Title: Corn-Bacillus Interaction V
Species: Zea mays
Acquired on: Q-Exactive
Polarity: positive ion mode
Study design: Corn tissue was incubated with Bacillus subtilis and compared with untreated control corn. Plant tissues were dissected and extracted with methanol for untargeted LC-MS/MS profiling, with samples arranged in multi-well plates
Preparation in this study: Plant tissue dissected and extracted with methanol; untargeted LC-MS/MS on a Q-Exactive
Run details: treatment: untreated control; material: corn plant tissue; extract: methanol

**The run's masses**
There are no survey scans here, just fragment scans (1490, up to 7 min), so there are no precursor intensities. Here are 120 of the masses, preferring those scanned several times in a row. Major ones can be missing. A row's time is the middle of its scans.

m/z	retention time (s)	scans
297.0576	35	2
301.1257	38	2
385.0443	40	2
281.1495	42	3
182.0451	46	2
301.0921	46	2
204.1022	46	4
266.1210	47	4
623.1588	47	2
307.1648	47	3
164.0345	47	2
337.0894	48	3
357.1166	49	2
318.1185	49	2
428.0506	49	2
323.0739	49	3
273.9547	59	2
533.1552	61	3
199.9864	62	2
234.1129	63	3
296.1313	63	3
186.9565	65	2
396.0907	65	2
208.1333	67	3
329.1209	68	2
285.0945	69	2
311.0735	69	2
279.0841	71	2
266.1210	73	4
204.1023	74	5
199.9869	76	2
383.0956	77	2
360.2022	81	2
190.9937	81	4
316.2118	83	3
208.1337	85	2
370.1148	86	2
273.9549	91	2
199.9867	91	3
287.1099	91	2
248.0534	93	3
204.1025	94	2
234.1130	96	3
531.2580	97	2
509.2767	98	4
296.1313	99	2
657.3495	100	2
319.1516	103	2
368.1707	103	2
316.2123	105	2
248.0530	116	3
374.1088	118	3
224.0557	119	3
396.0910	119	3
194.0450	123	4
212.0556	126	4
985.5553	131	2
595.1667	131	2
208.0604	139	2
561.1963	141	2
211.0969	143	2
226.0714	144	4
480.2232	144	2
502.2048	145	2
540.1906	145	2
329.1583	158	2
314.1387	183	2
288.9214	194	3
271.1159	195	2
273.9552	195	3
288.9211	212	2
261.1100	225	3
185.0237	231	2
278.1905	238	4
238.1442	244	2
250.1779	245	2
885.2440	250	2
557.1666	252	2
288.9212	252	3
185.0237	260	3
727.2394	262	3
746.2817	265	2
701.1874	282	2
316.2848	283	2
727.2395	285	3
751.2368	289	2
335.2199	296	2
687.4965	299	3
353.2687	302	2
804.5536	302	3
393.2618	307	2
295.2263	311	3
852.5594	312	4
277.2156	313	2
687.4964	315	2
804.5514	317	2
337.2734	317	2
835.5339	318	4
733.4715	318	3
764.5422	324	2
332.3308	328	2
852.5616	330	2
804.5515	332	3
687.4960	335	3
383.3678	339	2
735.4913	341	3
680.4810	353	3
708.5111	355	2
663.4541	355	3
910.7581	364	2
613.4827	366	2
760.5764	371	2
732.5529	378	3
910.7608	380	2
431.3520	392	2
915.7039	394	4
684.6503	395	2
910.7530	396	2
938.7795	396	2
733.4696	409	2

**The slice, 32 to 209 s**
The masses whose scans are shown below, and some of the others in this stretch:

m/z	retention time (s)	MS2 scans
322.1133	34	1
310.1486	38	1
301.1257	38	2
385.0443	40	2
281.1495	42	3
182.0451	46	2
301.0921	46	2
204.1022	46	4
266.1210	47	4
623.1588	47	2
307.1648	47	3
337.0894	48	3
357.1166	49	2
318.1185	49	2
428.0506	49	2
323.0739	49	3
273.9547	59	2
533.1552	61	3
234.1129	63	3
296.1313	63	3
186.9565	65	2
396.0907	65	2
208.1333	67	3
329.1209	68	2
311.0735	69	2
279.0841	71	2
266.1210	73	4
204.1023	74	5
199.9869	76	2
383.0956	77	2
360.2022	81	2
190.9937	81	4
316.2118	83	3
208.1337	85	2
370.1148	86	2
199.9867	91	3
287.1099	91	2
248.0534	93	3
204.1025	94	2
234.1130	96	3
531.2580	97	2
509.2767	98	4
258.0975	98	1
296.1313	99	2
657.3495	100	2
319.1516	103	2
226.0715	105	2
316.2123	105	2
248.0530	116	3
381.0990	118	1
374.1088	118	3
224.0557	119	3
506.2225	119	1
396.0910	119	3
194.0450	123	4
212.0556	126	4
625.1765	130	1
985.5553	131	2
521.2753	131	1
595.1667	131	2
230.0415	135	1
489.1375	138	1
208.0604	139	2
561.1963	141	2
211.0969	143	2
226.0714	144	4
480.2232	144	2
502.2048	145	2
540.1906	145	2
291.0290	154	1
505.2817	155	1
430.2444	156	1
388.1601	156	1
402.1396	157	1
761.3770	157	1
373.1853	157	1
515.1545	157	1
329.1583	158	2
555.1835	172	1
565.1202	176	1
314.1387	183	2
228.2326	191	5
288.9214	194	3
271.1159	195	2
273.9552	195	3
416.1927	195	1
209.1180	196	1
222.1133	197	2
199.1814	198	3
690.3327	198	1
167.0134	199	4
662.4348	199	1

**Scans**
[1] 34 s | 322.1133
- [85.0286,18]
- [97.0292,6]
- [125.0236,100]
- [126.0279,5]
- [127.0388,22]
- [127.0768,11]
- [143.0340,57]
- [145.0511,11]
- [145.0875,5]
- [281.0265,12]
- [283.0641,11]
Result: Ion C12H20NO9+, likely [M+NH4]+ of C12H16O9; structure open.
Assigned peaks:
- 85.0286: C4H5O2+
- 97.0292: C5H5O2+
- 125.0236: C6H5O3+ (C6H15NO6 lost)
- 127.0388: C6H7O3+ (C6H13NO6 lost)
- 143.0340: C6H7O4+ (C6H13NO5 lost)
Candidates for C12H16O9 [M+NH4]+, with the chance of each:
- O=C(O)c1ccc(COC2OC(CO)C(O)C(O)C2O)o1 (in silico) (20%)
- something else (80%)

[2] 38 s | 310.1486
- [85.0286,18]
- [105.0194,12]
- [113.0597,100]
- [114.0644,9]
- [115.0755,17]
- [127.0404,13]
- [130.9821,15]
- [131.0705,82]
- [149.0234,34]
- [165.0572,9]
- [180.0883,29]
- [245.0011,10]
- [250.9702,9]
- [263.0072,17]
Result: Ion C12H24NO8+, likely [M+NH4]+ of C12H20O8; structure open.
Assigned peaks:
- 85.0286: C4H5O2+
- 113.0597: C6H9O2+ (C6H15NO6 lost)
- 115.0755: C6H11O2+ (C6H13NO6 lost)
- 131.0705: C6H11O3+ (C6H13NO5 lost)
- 149.0234: C8H5O3+

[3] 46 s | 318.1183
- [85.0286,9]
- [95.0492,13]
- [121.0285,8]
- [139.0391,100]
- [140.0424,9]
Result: Ion formula C13H20NO8+; adduct and structure open.
Assigned peaks:
- 85.0286: C4H5O2+
- 95.0492: C6H7O+
- 121.0285: C7H5O2+ (C6H15NO6 lost)
- 139.0391: C7H7O3+ (C6H13NO5 lost)

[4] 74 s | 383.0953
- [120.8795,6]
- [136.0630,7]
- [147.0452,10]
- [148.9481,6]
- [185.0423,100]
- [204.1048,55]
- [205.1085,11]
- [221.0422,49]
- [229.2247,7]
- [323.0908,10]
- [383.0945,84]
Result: Ion C15H20NaO10+, likely [M+Na]+ of C15H20O10; structure open.
Assigned peaks:
- 185.0423: C6H10NaO5+ (C9H10O5 lost)
- 221.0422: C9H10NaO5+ (C6H10O5 lost)
- 383.0945: precursor
Candidates for C15H20O10 [M+Na]+, with the chance of each:
- Benzoic acid + 1O, 2MeO, O-Hex, COc1cc(C(=O)OC2OC(CO)C(O)C(O)C2O)cc(OC)c1O (7%)
- Glucosyringic acid, COc1cc(C(=O)O)cc(OC)c1OC1OC(CO)C(O)C(O)C1O (6%)
- something else (87%)

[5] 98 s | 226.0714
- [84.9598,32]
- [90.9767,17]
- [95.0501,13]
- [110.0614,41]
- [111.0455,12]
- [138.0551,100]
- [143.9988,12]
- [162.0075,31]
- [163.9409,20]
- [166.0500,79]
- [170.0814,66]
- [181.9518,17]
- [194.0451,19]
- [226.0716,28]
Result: Ion C10H12NO5+, likely [M+H]+ of C10H11NO5; structure open. This scan alone may not settle the call.
Assigned peaks:
- 95.0501: C6H7O+ (C4H5NO4 lost)
- 138.0551: C7H8NO2+ (C3H4O3 lost)
- 166.0500: C8H8NO3+ (C2H4O2 lost)
- 170.0814: C8H12NO3+ (C2O2 lost)
- 194.0451: C9H8NO4+ (CH4O lost)
- 226.0716: precursor

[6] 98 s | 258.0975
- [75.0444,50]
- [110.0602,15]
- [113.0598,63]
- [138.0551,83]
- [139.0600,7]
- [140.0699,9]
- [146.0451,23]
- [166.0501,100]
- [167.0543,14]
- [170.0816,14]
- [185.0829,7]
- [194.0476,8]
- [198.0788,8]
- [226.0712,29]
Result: Ion C11H16NO6+, likely [M+H]+ of C11H15NO6; structure open. Class: Carboxylic acids and derivatives.
Assigned peaks:
- 75.0444: C3H7O2+ (C8H9NO4 lost)
- 110.0602: C6H8NO+ (C5H8O5 lost)
- 113.0598: C6H9O2+ (C5H7NO4 lost)
- 138.0551: C7H8NO2+ (C4H8O4 lost)
- 140.0699: C7H10NO2+ (C4H6O4 lost)
- 146.0451: C5H8NO4+ (C6H8O2 lost)
- 166.0501: C8H8NO3+ (C3H8O3 lost)
- 170.0816: C8H12NO3+ (C3H4O3 lost)
- 226.0712: C10H12NO5+ (CH4O lost)

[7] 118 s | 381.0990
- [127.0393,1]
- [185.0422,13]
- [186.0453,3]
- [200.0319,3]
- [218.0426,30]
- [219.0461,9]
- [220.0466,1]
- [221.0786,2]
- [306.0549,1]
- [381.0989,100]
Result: [M+Na]+ of C15H19NO9; a weak lead is HMBOA + O-Hex, COc1ccc2c(c1)OC(OC1OC(CO)C(O)C(O)C1O)C(=O)N2 or something close to it. What was isolated is the M+1 isotope of that ion.

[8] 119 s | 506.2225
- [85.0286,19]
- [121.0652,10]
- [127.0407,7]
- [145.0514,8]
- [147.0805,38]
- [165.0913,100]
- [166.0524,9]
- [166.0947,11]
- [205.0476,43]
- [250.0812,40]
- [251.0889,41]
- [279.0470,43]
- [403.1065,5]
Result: Ion C22H36NO12+, likely [M+NH4]+ of C22H32O12; structure open.

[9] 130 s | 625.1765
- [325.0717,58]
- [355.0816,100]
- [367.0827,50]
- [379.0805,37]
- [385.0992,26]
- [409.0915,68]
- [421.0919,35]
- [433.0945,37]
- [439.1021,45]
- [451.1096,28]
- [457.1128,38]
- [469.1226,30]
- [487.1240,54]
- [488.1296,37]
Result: Ion formula C28H33O16+; adduct and structure open.
Assigned peaks:
- 325.0717: C18H13O6+
- 355.0816: C19H15O7+
- 367.0827: C20H15O7+
- 385.0992: C13H21O13+
- 451.1096: C17H23O14+ (C11H10O2 lost)
- 457.1128: C23H21O10+ (C5H12O6 lost)
- 487.1240: C24H23O11+ (C4H10O5 lost)
- 488.1296: C24H24O11+•

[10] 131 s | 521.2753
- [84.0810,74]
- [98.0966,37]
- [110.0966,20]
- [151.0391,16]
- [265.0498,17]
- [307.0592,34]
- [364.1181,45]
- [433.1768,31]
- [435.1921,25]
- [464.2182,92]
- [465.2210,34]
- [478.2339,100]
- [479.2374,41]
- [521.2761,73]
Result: Ion C29H37N4O5+, likely [M+H]+ of C29H36N4O5; structure open.
Assigned peaks:
- 84.0810: C5H10N+
- 98.0966: C6H12N+
- 110.0966: C7H12N+
- 151.0391: C8H7O3+
- 307.0592: C18H11O5+
- 364.1181: C21H18NO5+ (C8H19N3 lost)
- 433.1768: C25H25N2O5+ (C4H12N2 lost)
- 435.1921: C25H27N2O5+ (C4H10N2 lost)
- 464.2182: C26H30N3O5+ (C3H7N lost)
- 478.2339: C27H32N3O5+ (C2H5N lost)
- 521.2761: precursor

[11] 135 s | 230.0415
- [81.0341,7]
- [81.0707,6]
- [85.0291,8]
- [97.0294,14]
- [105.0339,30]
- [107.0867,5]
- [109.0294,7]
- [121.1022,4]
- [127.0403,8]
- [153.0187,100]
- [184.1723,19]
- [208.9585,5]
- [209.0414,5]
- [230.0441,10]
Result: Small ions: 85.0291 C4H5O2+, 81.0341 C5H5O+. Tentative formulas, best first: C7H8N3O6+, score 0.08.

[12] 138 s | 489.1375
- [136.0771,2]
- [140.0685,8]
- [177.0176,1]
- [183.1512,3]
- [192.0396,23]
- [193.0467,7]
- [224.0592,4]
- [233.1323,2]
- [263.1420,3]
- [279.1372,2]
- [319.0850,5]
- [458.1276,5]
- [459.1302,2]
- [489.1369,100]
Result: Ion C22H26NaO11+, likely [M+Na]+ of C22H26O11; structure open.
Assigned peaks:
- 177.0176: C9H5O4+
- 192.0396: C8H9NaO4+•
- 193.0467: C8H10NaO4+
- 233.1323: C18H17+
- 489.1369: precursor

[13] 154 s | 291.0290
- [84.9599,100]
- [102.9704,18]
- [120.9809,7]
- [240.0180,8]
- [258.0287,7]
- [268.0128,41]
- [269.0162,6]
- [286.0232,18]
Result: Reads as calcium adduct ion (CaC11H11N2O5+).

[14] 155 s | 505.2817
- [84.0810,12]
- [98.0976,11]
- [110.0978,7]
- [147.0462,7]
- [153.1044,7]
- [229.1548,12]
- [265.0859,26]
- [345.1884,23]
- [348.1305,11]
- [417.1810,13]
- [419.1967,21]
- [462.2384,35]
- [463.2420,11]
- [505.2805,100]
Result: Small ions: 84.0810 C5H10N+. Possible markers: 84.0810 (lysine or pipecolate immonium).

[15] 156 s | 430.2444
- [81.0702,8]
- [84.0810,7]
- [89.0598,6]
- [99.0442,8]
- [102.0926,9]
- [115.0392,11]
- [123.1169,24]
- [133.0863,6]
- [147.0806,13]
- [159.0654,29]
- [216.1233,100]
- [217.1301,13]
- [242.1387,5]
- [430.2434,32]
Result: Likely COC(=O)CCC(=O)OCCN1C(C)(C)CC(OC(=O)CCC(=O)OC)CC1(C)C (C21H35NO8, [M+H]+).
Assigned peaks:
- 81.0702: C6H9+
- 84.0810: C5H10N+ tetrahydropyridinium (piperidine type)
- 89.0598: C4H9O2+ (piece *CCC(=O)OC)
- 99.0442: C5H7O2+
- 115.0392: C5H7O3+ (piece *C(=O)CCC(=O)OC)
- 123.1169: C9H15+
- 133.0863: C6H13O3+
- 147.0806: C10H11O+
- 159.0654: C7H11O4+ (piece *CCOC(=O)CCC(=O)OC)
- 216.1233: C10H18NO4+
- 242.1387: C12H20NO4+ (C9H16O4 lost)
- 430.2434: precursor
Candidates for C21H35NO8 [M+H]+, with the chance of each:
- COC(=O)CCC(=O)OCCN1C(C)(C)CC(OC(=O)CCC(=O)OC)CC1(C)C (77%)
- something else (23%)

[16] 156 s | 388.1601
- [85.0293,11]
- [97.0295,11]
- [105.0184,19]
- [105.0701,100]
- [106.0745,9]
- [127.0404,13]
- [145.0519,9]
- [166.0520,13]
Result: Ion C17H26NO9+, likely [M+NH4]+ of C17H22O9; structure open. This scan alone may not settle the call.
Assigned peaks:
- 85.0293: C4H5O2+
- 105.0184: C3H5O4+
- 105.0701: C8H9+
Candidates for C17H22O9 [M+NH4]+, with the chance of each:
- O=C(O)CC(=O)OCC1OC(OCCc2ccccc2)C(O)C(O)C1O (in silico) (15%)
- something else (85%)

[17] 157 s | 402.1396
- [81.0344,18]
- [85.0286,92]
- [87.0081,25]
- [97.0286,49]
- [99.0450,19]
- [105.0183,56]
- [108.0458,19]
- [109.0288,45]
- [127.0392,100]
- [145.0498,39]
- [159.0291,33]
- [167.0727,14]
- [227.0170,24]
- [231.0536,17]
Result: Ion C17H24NO10+, likely [M+NH4]+ of C17H20O10; structure open.
Assigned peaks:
- 81.0344: C5H5O+
- 85.0286: C4H5O2+
- 87.0081: C3H3O3+
- 97.0286: C5H5O2+
- 99.0450: C5H7O2+
- 105.0183: C3H5O4+
- 109.0288: C6H5O2+
- 127.0392: C6H7O3+
- 145.0498: C6H9O4+
- 159.0291: C6H7O5+
- 167.0727: C12H9N+•

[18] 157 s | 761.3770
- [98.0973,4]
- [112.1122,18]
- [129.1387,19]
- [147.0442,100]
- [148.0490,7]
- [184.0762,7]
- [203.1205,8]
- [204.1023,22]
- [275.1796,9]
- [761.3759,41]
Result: Small ions: 129.1387 C7H17N2+, 112.1122 C7H14N+.

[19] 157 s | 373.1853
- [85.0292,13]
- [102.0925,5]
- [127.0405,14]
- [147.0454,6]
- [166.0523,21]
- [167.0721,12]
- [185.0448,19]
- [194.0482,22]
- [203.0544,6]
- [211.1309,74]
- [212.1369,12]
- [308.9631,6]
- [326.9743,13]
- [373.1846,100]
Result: Ion formula probably C16H30NaO8+.
Assigned peaks:
- 85.0292: C4H5O2+
- 185.0448: C8H9O5+
- 203.0544: C8H11O6+
- 211.1309: C10H20NaO3+ (C6H10O5 lost)
- 373.1846: precursor

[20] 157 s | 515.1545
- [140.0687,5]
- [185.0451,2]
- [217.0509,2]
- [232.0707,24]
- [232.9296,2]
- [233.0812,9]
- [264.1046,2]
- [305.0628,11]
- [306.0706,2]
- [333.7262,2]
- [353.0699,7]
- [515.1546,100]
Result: Ion C24H28NaO11+, likely [M+Na]+ of C24H28O11; structure open.
Assigned peaks:
- 185.0451: C8H9O5+
- 232.0707: C11H13NaO4+•
- 233.0812: C13H13O4+
- 305.0628: C13H14NaO7+
- 515.1546: precursor
Candidates for C24H28O11 [M+Na]+, with the chance of each:
- COc1cc(C=CCO)cc(OC)c1OC1OC(COC(=O)c2ccc(O)cc2)C(O)C(O)C1O (in silico) (22%)
- something else (78%)

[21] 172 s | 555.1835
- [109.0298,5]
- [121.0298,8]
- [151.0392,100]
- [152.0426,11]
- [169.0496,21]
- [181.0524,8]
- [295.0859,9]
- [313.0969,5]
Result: Ion C24H31N2O13+, likely [M+NH4]+ of C24H27NO13; structure open.
Assigned peaks:
- 151.0392: C8H7O3+
- 169.0496: C8H9O4+
- 295.0859: C20H11N2O+
Candidates for C24H27NO13 [M+NH4]+, with the chance of each:
- COc1cc(C(=O)OCC2OC(Oc3ccc(C(=O)NCC(=O)O)cc3OC)C(O)C(O)C2O)ccc1O (in silico) (12%)
- something else (88%)

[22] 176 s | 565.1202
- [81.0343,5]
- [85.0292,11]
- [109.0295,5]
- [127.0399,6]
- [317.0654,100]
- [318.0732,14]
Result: Likely Isorhamnetin 3-(6''-malonylglucoside), COc1cc(-c2oc3cc(O)cc(O)c3c(=O)c2OC2OC(COC(=O)CC(=O)O)C(O)C(O)C2O)ccc1O or a close isomer (C25H24O15, [M+H]+).
Assigned peaks:
- 81.0343: C5H5O+
- 85.0292: C4H5O2+
- 127.0399: C6H7O3+
- 317.0654: C16H13O7+
- 318.0732: C16H14O7+•
Candidates for C25H24O15 [M+H]+, with the chance of each:
- Isorhamnetin 3-(6''-malonylglucoside), COc1cc(-c2oc3cc(O)cc(O)c3c(=O)c2OC2OC(COC(=O)CC(=O)O)C(O)C(O)C2O)ccc1O (47%)
- something else (53%)

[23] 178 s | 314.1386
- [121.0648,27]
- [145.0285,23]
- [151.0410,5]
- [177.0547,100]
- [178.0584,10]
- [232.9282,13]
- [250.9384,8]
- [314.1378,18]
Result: Ion formula C18H20NO4+; adduct and structure open.
Assigned peaks:
- 121.0648: C8H9O+ (C10H11NO3 lost)
- 145.0285: C9H5O2+ (C9H15NO2 lost)
- 177.0547: C10H9O3+ (C8H11NO lost)
- 314.1378: precursor

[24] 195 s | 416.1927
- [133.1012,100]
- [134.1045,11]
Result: Ion C19H30NO9+, likely [M+NH4]+ of C19H26O9; structure open.
Assigned peaks:
- 133.1012: C10H13+
Candidates for C19H26O9 [M+NH4]+, with the chance of each:
- CC(C)c1ccc(COC2OC(COC(=O)CC(=O)O)C(O)C(O)C2O)cc1 (in silico) (16%)
- something else (84%)

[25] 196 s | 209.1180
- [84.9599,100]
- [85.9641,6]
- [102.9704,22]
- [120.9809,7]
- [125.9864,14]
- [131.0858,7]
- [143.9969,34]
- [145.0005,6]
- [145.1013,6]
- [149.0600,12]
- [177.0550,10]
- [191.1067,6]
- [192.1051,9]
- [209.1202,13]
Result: Ion formula probably C12H17O3+. This scan alone may not settle the call. Much of the strong signal is not assigned to this ion.

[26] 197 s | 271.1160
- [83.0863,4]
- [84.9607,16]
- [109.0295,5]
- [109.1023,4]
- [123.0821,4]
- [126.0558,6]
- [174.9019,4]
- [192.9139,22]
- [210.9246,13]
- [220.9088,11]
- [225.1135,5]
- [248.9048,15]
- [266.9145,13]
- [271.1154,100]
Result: Reads as inorganic or metal-containing ion.

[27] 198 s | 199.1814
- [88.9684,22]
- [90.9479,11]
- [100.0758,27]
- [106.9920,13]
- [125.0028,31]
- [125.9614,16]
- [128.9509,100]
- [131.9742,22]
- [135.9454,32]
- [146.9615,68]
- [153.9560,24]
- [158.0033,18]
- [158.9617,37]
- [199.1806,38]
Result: Ion formula probably C11H23N2O+. The call may need more than this one scan. Much of the strong signal is not assigned to this ion.

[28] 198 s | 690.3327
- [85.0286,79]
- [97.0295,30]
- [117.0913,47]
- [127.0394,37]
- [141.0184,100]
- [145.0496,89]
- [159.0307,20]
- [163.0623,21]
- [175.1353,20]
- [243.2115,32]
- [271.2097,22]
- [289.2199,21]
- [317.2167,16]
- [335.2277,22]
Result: Ion formula C32H52NO15+; adduct and structure open.
Assigned peaks:
- 85.0286: C4H5O2+
- 117.0913: C6H13O2+
- 127.0394: C6H7O3+
- 141.0184: C6H5O4+
- 145.0496: C6H9O4+
- 159.0307: C9H5NO2+•
- 163.0623: C9H9NO2+•
- 175.1353: C12H17N+•
- 243.2115: C18H27+

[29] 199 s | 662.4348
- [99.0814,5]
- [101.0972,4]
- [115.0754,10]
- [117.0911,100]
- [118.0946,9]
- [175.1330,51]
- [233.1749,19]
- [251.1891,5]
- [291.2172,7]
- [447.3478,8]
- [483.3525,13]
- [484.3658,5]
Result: Small ions: 117.0911 C6H13O2+, 99.0814 C6H11O+.

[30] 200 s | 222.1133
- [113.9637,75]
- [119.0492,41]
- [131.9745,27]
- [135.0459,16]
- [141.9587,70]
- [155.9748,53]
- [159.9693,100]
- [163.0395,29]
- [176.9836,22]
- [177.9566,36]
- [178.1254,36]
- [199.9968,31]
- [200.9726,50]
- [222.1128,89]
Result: Ion formula probably C12H16NO3+. This scan alone may not settle the call. Much of the strong signal is not assigned to this ion.

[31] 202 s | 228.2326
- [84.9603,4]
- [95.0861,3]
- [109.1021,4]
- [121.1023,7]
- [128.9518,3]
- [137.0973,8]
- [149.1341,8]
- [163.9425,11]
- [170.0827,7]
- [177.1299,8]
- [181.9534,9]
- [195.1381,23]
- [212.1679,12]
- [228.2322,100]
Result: Ion formula probably C14H30NO+. This scan alone may not settle the call.

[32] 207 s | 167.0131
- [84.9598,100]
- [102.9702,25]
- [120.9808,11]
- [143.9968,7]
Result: Reads as inorganic or metal-containing ion.

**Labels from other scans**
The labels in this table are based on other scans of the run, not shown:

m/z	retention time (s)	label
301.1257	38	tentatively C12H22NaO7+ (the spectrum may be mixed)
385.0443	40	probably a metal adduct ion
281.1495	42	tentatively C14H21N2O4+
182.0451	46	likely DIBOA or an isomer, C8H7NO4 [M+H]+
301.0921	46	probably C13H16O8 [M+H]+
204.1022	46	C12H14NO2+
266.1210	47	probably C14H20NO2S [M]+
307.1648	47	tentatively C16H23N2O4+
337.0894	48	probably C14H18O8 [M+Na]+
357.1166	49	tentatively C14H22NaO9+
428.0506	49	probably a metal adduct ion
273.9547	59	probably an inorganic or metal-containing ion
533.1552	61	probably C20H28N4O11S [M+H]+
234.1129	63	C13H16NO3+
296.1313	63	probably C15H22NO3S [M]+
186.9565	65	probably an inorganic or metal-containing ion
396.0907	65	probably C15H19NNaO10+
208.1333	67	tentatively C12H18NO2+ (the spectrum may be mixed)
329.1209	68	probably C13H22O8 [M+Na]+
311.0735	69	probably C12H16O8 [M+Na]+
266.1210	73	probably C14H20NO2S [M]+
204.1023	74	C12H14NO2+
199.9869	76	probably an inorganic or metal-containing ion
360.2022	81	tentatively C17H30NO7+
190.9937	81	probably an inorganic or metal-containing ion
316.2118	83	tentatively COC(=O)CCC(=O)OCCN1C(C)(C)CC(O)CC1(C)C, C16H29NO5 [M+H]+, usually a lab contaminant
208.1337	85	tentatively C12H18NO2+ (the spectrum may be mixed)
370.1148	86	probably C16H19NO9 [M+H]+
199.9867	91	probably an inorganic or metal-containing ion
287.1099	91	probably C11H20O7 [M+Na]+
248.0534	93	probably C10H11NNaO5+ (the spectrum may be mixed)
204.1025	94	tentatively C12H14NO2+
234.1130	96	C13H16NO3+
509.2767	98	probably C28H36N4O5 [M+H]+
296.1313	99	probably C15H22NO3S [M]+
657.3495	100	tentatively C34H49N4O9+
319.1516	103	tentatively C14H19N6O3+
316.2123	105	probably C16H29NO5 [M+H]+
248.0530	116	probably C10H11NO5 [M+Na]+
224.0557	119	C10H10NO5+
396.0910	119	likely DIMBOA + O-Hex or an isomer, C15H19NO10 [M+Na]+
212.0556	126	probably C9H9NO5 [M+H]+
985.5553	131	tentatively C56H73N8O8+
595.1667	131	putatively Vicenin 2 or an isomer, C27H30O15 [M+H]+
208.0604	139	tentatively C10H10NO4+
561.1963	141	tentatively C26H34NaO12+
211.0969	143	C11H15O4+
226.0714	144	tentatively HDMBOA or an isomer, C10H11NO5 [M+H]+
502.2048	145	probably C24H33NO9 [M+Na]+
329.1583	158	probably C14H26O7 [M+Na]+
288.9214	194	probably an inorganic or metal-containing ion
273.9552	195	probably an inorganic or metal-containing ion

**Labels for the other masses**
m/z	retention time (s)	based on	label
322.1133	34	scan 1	probably C12H16O9 [M+NH4]+
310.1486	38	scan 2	probably C12H20O8 [M+NH4]+
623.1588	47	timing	probably [2M+Na]+ of the molecule that gives 301.0921 (C13H16O8)
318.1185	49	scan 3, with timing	probably [M+NH4]+ of the molecule that gives 301.0921 (C13H16O8)
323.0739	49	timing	probably [M+Na]+ of the molecule that gives 301.0921 (C13H16O8)
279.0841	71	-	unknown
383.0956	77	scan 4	probably C15H20O10 [M+Na]+
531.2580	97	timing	probably [M+Na]+ of the molecule that gives 509.2767 (C28H36N4O5)
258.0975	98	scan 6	probably C11H15NO6 [M+H]+
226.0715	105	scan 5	probably C10H11NO5 [M+H]+
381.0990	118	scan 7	perhaps an isotope peak of C15H19NNaO9+
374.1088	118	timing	probably [M+H]+ of the molecule that gives 396.0910 (likely DIMBOA + O-Hex or an isomer)
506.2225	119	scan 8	probably C22H32O12 [M+NH4]+
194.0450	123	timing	probably [M+H-H2O]+ of the molecule that gives 212.0556 (C9H9NO5)
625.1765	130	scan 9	C28H33O16+
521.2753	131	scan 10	probably C29H36N4O5 [M+H]+
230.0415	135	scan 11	unknown
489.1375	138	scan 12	probably C22H26O11 [M+Na]+
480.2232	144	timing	probably [M+H]+ of the molecule that gives 502.2048 (C24H33NO9)
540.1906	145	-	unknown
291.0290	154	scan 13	probably a calcium adduct ion
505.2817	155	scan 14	unknown
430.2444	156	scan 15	likely COC(=O)CCC(=O)OCCN1C(C)(C)CC(OC(=O)CCC(=O)OC)CC1(C)C, C21H35NO8 [M+H]+, usually a lab contaminant
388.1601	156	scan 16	probably C17H22O9 [M+NH4]+
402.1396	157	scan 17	probably C17H20O10 [M+NH4]+
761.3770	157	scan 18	unknown
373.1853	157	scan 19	tentatively C16H30NaO8+
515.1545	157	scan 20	probably C24H28O11 [M+Na]+
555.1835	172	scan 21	probably C24H27NO13 [M+NH4]+
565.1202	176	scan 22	likely Isorhamnetin 3-(6''-malonylglucoside) or an isomer, C25H24O15 [M+H]+
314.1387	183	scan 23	C18H20NO4+
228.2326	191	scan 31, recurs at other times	tentatively C14H30NO+ (perhaps background, or a peak's tail)
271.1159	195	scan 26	probably an inorganic or metal-containing ion
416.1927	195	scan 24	probably C19H26O9 [M+NH4]+
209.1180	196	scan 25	tentatively C12H17O3+ (the spectrum may be mixed)
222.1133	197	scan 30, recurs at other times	tentatively C12H16NO3+ (the spectrum may be mixed) (perhaps background, or a peak's tail)
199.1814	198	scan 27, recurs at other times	tentatively C11H23N2O+ (the spectrum may be mixed) (perhaps background, or a peak's tail)
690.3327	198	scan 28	C32H52NO15+
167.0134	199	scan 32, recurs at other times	probably an inorganic or metal-containing ion (perhaps background, or a peak's tail)
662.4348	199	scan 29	unknown

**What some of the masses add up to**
- At 46 s, 4 masses probably come from one molecule, C13H16O8: 301.0921 [M+H]+, 323.0739 [M+Na]+, 318.1185 [M+NH4]+ and 623.1588 [2M+Na]+.
- At 98 s, 2 masses probably come from one molecule, C28H36N4O5: 509.2767 [M+H]+ and 531.2580 [M+Na]+.
- At 119 s, 2 masses probably come from one molecule, likely DIMBOA + O-Hex or an isomer (C15H19NO10): 396.0910 [M+Na]+ and 374.1088 [M+H]+.
- At 126 s, 2 masses probably come from one molecule, C9H9NO5: 212.0556 [M+H]+ and 194.0450 [M+H-H2O]+.
- At 145 s, 2 masses probably come from one molecule, C24H33NO9: 502.2048 [M+Na]+ and 480.2232 [M+H]+.